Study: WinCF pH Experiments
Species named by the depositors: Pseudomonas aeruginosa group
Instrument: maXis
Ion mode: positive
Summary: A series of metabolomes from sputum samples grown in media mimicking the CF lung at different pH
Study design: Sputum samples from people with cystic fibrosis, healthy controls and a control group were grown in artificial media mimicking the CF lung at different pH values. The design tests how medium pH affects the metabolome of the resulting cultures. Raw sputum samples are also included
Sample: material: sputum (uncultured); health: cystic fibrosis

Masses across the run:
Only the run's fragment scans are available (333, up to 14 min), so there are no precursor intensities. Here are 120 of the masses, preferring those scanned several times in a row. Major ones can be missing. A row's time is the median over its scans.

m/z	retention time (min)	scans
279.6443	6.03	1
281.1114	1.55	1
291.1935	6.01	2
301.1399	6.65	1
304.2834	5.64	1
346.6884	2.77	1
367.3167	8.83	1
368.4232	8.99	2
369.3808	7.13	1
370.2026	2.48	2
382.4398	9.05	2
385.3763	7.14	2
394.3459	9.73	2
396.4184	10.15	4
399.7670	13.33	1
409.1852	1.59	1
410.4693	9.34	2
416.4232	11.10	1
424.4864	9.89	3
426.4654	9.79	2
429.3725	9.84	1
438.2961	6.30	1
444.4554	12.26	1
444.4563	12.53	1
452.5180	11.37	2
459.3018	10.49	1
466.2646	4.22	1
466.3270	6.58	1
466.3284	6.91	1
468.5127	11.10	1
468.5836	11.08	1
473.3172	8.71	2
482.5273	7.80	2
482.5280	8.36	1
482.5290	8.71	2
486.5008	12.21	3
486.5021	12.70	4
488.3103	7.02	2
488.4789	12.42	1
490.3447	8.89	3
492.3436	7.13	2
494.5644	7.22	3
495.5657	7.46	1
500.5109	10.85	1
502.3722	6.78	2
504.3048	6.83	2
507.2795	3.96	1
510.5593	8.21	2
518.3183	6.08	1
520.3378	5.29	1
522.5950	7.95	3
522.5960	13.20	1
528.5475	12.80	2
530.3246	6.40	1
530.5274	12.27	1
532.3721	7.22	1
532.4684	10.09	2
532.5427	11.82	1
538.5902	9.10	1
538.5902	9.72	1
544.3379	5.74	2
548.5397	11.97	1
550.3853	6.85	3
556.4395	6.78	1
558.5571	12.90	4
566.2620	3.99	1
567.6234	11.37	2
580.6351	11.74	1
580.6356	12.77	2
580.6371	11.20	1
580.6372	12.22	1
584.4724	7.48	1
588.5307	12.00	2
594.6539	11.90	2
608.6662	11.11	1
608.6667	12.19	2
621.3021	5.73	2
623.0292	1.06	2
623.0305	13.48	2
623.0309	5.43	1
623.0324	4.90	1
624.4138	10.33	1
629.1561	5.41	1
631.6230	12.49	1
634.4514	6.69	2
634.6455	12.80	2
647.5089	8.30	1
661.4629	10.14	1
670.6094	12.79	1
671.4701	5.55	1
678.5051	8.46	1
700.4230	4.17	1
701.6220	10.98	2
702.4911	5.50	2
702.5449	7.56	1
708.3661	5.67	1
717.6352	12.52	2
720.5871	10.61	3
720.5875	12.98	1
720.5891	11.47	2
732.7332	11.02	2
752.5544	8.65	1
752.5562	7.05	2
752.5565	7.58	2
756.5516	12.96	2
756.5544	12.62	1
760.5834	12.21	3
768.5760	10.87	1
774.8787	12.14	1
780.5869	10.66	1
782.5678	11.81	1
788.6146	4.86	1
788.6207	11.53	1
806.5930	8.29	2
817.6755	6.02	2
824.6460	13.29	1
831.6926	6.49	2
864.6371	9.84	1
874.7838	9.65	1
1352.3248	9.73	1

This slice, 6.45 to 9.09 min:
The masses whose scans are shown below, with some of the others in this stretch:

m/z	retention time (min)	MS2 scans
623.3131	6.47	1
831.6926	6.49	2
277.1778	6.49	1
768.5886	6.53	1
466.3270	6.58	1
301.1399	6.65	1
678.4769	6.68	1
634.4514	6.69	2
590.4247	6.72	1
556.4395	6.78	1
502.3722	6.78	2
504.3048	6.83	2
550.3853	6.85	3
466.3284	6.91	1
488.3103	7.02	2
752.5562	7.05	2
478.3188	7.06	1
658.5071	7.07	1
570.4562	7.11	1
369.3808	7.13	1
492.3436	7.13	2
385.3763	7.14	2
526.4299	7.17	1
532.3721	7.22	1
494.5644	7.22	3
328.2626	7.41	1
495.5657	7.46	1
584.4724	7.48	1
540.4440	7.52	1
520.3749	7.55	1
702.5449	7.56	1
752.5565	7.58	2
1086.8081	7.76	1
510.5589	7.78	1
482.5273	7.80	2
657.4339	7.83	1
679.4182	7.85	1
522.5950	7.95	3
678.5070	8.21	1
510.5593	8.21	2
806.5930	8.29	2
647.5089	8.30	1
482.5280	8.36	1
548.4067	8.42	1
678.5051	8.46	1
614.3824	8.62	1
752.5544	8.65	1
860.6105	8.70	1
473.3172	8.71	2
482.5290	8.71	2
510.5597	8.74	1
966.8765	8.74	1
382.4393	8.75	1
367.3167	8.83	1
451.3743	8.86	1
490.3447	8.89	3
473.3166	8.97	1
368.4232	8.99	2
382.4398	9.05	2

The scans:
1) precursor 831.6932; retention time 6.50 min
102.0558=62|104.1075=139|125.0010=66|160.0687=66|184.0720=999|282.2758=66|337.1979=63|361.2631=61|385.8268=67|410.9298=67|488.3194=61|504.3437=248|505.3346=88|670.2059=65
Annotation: Likely formula C47H92NO7P ([M+NH4]+, ion C47H96N2O7P+). (p = 0.74).
Peaks:
102.0558: C4H8NO2+
104.1075: C5H14NO+
504.3437: C26H51NO6P+

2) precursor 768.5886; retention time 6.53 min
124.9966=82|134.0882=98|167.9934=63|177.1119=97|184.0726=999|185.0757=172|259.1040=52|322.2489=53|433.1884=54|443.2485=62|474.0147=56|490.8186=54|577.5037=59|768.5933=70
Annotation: Level 3: PC O-36:4 | C44H82NO7P | [M+H]+.
Peaks:
322.2489: C16H37NO3P+
768.5933: C44H83NO7P+ (precursor)

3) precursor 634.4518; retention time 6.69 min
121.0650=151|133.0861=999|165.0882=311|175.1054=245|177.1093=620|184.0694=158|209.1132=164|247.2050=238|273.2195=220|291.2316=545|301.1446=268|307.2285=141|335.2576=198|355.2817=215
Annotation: [M+NH4]+ of C33H60O10; best candidate, uncertain: Nonoxynol-9, CCCCCCCCCc1ccc(OCCOCCOCCOCCOCCOCCOCCOCCOCCO)cc1. (p = 0.62).
Peaks:
121.0650: C8H9O+
133.0861: C6H13O3+
247.2050: C17H27O+
273.2195: C19H29O+
291.2316: C19H31O2+
301.1446: C18H21O4+
335.2576: C21H35O3+
355.2817: C21H39O4+
Possible structures for C33H60O10 [M+NH4]+ (probability):
Nonoxynol-9, CCCCCCCCCc1ccc(OCCOCCOCCOCCOCCOCCOCCOCCOCCO)cc1 62%
CCCCCCCCCc1ccccc1OCCOCCOCCOCCOCCOCCOCCOCCOCCO 5%
CCCCCCCCCOCCOCCOCCOCCOCCOCCOCCOCCOCCOc1ccccc1 4%
none of these 29%

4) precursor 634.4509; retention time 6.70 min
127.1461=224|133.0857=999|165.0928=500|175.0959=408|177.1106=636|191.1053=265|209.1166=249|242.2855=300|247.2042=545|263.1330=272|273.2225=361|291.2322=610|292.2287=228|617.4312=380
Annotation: Ion formula C33H64NO10+; adduct and structure open. (p = 1.00).
Peaks:
133.0857: C6H13O3+
175.0959: C8H15O4+
191.1053: C12H15O2+
209.1166: C12H17O3+
242.2855: C16H36N+
247.2042: C17H27O+
273.2225: C19H29O+
291.2322: C19H31O2+
292.2287: C18H30NO2+

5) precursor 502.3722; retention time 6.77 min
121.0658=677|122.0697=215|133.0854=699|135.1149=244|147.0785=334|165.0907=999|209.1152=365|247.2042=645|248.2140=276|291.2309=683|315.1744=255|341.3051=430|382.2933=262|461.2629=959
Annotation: Ion formula probably C27H52NO7+.

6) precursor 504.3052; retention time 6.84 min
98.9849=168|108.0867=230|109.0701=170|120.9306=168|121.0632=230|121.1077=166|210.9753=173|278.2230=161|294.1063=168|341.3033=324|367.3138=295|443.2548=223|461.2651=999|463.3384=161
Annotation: Tentatively the lipid LPE 18:0 (C23H48NO7P, [M+Na]+).

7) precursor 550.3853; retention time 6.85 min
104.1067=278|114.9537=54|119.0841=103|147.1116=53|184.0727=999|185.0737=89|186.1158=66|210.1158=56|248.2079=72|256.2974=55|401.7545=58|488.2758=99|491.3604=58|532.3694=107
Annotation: Likely the lipid LPC 20:1 (C28H56NO7P, [M+H]+). (p = 0.74).
Peaks:
104.1067: C5H14NO+

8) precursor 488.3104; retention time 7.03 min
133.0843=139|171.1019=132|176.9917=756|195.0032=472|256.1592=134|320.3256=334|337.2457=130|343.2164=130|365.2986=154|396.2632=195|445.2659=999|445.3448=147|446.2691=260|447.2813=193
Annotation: Likely the lipid LPE O-18:1 (C23H48NO6P, [M+Na]+). (p = 0.74).
Peaks:
171.1019: C9H15O3+
176.9917: C3H7NaO5P+
195.0032: C3H9NaO6P+
445.2659: C21H43NaO6P+
447.2813: C21H45NaO6P+

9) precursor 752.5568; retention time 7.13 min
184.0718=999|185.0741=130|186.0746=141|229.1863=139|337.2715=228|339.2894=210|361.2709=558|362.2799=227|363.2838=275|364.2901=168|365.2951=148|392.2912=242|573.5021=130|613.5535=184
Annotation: Ion formula probably C43H79NO7P+.
Peaks:
337.2715: C21H37O3+
339.2894: C21H39O3+
361.2709: C23H37O3+
362.2799: C19H41NO3P+
392.2912: C20H43NO4P+
613.5535: C41H73O3+

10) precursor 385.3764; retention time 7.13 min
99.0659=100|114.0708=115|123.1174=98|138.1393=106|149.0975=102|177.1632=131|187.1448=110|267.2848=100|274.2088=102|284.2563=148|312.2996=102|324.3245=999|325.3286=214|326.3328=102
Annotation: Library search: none. Candidate ion formulas, none certain: C23H49N2O2+ 0.09. Small ions: 123.1174 C9H15+, 99.0659 C3H7N4+.

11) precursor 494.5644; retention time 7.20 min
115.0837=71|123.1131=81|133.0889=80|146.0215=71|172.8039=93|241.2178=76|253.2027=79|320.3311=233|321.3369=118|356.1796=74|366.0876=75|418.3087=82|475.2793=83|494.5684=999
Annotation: Ion formula probably C34H72N+. A better scan would help confirm this.

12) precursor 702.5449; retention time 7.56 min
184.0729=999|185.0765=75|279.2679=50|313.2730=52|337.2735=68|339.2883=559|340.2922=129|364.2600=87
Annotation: Ion formula C39H77NO7P+; adduct and structure open. (p = 1.00). Likely class: Glycerophospholipids.
Peaks:
279.2679: C19H35O+
313.2730: C19H37O3+
337.2735: C21H37O3+
339.2883: C21H39O3+
364.2600: C18H39NO4P+

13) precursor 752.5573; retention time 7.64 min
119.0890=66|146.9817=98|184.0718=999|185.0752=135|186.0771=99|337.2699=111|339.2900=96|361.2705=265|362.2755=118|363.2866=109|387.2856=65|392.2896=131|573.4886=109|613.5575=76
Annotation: Likely formula C43H78NO7P ([M+H]+, ion C43H79NO7P+). (p = 0.77). Likely class: Glycerophospholipids.
Peaks:
339.2900: C21H39O3+
363.2866: C23H39O3+
392.2896: C20H43NO4P+
573.4886: C37H65O4+
613.5575: C41H73O3+

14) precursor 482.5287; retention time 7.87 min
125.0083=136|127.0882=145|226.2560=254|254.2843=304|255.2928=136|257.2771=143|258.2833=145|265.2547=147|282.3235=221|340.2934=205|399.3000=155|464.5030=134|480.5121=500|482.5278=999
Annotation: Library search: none. No confident formula.

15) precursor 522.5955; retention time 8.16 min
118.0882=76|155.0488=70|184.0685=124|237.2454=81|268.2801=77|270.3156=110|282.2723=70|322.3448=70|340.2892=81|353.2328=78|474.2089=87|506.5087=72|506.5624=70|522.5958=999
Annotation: Ion formula probably C36H76N+. A better scan would help confirm this.

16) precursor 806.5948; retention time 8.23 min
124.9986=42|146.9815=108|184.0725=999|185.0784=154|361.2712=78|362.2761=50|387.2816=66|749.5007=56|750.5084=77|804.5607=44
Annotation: Tentatively the lipid PC 35:1;O2 (C43H84NO10P, [M+H]+). A better scan would help confirm this. (p = 0.67).
Peaks:
361.2712: C23H37O3+

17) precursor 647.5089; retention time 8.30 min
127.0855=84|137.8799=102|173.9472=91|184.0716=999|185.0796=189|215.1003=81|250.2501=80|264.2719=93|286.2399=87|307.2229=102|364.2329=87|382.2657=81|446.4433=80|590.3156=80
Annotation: Level 3: SM 30:1;O2 | C35H71N2O6P | [M+H]+. Sum composition; the individual chains are not resolved.
Peaks:
127.0855: C6H11N2O+

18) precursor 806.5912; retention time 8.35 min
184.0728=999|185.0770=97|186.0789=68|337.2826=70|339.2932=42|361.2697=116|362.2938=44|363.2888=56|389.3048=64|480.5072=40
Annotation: Likely the lipid PC 35:1;O2 (C43H84NO10P, [M+H]+). (p = 0.74).
Peaks:
363.2888: C23H39O3+
389.3048: C25H41O3+

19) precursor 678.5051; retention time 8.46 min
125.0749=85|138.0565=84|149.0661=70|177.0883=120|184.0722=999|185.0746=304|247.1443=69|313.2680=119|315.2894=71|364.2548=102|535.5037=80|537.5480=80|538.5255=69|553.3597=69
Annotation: Lipid: PC 28:0 (C36H72NO8P, [M+H]+). Sum composition; the individual chains are not resolved.
Peaks:
247.1443: C12H24O3P+
315.2894: C19H39O3+

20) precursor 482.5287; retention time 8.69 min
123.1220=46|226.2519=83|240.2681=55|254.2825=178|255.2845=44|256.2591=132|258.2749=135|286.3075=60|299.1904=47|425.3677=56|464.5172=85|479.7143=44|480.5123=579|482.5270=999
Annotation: Ion formula C32H68NO+; adduct and structure open. A better scan would help confirm this.

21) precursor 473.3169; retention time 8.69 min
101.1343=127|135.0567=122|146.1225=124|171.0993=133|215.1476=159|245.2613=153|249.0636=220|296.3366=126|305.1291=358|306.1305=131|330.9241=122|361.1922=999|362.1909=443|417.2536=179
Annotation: Ion formula C29H46O3P+; adduct and structure open. A better scan would help confirm this. Much of the strong signal is not assigned to this ion.

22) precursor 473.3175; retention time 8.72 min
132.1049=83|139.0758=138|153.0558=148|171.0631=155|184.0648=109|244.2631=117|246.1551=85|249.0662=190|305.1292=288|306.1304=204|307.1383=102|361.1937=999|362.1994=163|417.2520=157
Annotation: Ion formula probably C31H41N2O2+. This ion alone may not settle the call.

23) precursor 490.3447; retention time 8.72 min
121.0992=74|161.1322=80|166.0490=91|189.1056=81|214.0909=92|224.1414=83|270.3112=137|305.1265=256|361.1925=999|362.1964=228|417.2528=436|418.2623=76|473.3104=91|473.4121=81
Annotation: Ion formula probably C31H44N3O2+. A better scan would help confirm this. (p = 0.84).
Peaks:
161.1322: C12H17+
305.1265: C19H17N2O2+
361.1925: C23H25N2O2+
417.2528: C27H33N2O2+

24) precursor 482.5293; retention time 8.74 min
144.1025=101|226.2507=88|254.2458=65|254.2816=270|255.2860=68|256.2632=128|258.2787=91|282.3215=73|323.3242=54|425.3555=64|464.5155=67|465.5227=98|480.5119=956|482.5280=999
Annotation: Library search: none. Candidate ion formulas, none certain: C32H68NO+ 0.66. Top candidate: [M+H]+ of C32H67NO. If C32H68NO+: fragment formulas: 464.5155 C32H66N+, 258.2787 C16H36NO+, 256.2632 C16H34NO+.

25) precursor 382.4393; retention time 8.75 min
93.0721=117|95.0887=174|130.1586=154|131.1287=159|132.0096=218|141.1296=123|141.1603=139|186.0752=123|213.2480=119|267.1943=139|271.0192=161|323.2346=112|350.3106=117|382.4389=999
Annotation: Ion formula probably C26H56N+. A better scan would help confirm this. Much of the strong signal is not assigned to this ion.

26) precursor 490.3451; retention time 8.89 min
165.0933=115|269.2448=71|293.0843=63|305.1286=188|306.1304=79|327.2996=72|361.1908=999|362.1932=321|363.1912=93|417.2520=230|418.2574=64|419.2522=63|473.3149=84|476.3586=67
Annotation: Ion formula probably C31H44N3O2+. A better scan would help confirm this. (p = 0.81).
Peaks:
305.1286: C19H17N2O2+
361.1908: C23H25N2O2+
417.2520: C27H33N2O2+
473.3149: C31H41N2O2+

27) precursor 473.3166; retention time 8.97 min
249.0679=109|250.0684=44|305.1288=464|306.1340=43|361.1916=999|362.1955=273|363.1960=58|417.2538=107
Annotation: Likely formula C29H45O3P ([M+H]+, ion C29H46O3P+). (p = 0.92). Likely class: Benzene and substituted derivatives.
Peaks:
305.1288: C17H22O3P+
361.1916: C21H30O3P+
417.2538: C25H38O3P+
Possible structures for C29H45O3P [M+H]+ (probability):
CC(C)(C)c1ccc(OP(C)(=O)Oc2ccc(C(C)(C)C)cc2C(C)(C)C)c(C(C)(C)C)c1 25%
bis(2,4-ditert-butylphenyl) methyl phosphite, COP(Oc1ccc(C(C)(C)C)cc1C(C)(C)C)Oc1ccc(C(C)(C)C)cc1C(C)(C)C 14%
Cc1cc(C(C)(C)C)c(OP(O)Oc2ccc(C(C)(C)C)cc2C(C)(C)C)c(C(C)(C)C)c1 11%
none of these 50%

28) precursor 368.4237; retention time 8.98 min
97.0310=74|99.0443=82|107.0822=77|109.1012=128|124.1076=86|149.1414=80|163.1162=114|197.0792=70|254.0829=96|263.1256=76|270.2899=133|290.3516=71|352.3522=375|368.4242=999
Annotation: Ion formula probably C25H54N+. A better scan would help confirm this.

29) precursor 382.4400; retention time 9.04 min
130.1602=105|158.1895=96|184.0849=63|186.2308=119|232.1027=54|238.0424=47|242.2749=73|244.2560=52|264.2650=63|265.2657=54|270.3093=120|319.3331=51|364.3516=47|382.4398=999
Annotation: Ion formula probably C26H56N+.

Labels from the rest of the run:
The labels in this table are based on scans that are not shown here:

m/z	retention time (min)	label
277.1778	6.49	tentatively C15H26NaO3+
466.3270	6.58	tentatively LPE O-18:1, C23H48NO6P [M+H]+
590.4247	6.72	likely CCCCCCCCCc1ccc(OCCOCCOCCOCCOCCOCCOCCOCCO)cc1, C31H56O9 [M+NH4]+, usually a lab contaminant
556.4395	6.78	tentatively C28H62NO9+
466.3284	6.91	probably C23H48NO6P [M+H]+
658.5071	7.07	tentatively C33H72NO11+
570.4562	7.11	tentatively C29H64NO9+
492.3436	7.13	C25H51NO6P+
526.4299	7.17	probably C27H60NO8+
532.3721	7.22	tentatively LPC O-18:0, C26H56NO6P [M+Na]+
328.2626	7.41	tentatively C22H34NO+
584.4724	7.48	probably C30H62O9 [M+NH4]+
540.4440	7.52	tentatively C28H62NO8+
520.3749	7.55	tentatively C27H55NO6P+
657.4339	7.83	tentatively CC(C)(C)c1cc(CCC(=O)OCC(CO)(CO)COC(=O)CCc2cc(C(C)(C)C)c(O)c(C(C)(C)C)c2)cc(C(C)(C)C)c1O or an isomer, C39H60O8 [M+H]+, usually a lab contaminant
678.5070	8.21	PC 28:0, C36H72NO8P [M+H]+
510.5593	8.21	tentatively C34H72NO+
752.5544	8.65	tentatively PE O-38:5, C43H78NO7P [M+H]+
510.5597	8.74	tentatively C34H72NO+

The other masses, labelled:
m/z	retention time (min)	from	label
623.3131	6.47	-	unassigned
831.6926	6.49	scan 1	probably C47H92NO7P [M+NH4]+
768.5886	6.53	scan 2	PC O-36:4, C44H82NO7P [M+H]+
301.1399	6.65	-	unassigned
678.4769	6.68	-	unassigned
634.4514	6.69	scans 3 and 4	tentatively Nonoxynol-9, C33H60O10 [M+NH4]+, usually a lab contaminant
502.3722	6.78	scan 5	tentatively C27H52NO7+
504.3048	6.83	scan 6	tentatively LPE 18:0, C23H48NO7P [M+Na]+
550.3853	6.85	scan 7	likely LPC 20:1, C28H56NO7P [M+H]+
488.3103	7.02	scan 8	likely LPE O-18:1, C23H48NO6P [M+Na]+
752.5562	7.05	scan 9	tentatively C43H79NO7P+
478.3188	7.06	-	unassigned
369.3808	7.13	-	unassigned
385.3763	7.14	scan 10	unassigned
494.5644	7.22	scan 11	tentatively C34H72N+
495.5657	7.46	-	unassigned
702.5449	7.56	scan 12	C39H77NO7P+
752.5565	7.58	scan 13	probably C43H78NO7P [M+H]+
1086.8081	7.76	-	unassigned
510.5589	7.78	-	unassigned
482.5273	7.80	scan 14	unassigned
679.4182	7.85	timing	probably [M+Na]+ of the molecule that gives 657.4339 (C39H60O8), usually a lab contaminant
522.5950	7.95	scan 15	tentatively C36H76N+
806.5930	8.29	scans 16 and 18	likely PC 35:1;O2, C43H84NO10P [M+H]+
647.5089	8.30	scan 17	SM 30:1;O2, C35H71N2O6P [M+H]+
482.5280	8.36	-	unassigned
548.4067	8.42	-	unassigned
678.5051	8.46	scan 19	PC 28:0, C36H72NO8P [M+H]+
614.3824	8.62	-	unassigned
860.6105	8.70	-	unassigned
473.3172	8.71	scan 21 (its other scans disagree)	probably C29H46O3P+ (the spectrum may be mixed)
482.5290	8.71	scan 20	probably C32H68NO+
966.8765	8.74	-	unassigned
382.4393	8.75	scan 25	tentatively C26H56N+ (the spectrum may be mixed)
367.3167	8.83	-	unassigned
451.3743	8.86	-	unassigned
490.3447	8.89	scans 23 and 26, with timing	tentatively C31H44N3O2+, though it may just be [M+NH4]+ of the molecule that gives 473.3166 (C29H45O3P)
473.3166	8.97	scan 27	probably C29H45O3P [M+H]+
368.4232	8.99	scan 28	tentatively C25H54N+
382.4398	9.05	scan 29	tentatively C26H56N+

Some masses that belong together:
- At 7.83 min, 2 masses probably come from one molecule, tentatively CC(C)(C)c1cc(CCC(=O)OCC(CO)(CO)COC(=O)CCc2cc(C(C)(C)C)c(O)c(C(C)(C)C)c2)cc(C(C)(C)C)c1O or an isomer (C39H60O8), usually a lab contaminant: 657.4339 [M+H]+ and 679.4182 [M+Na]+.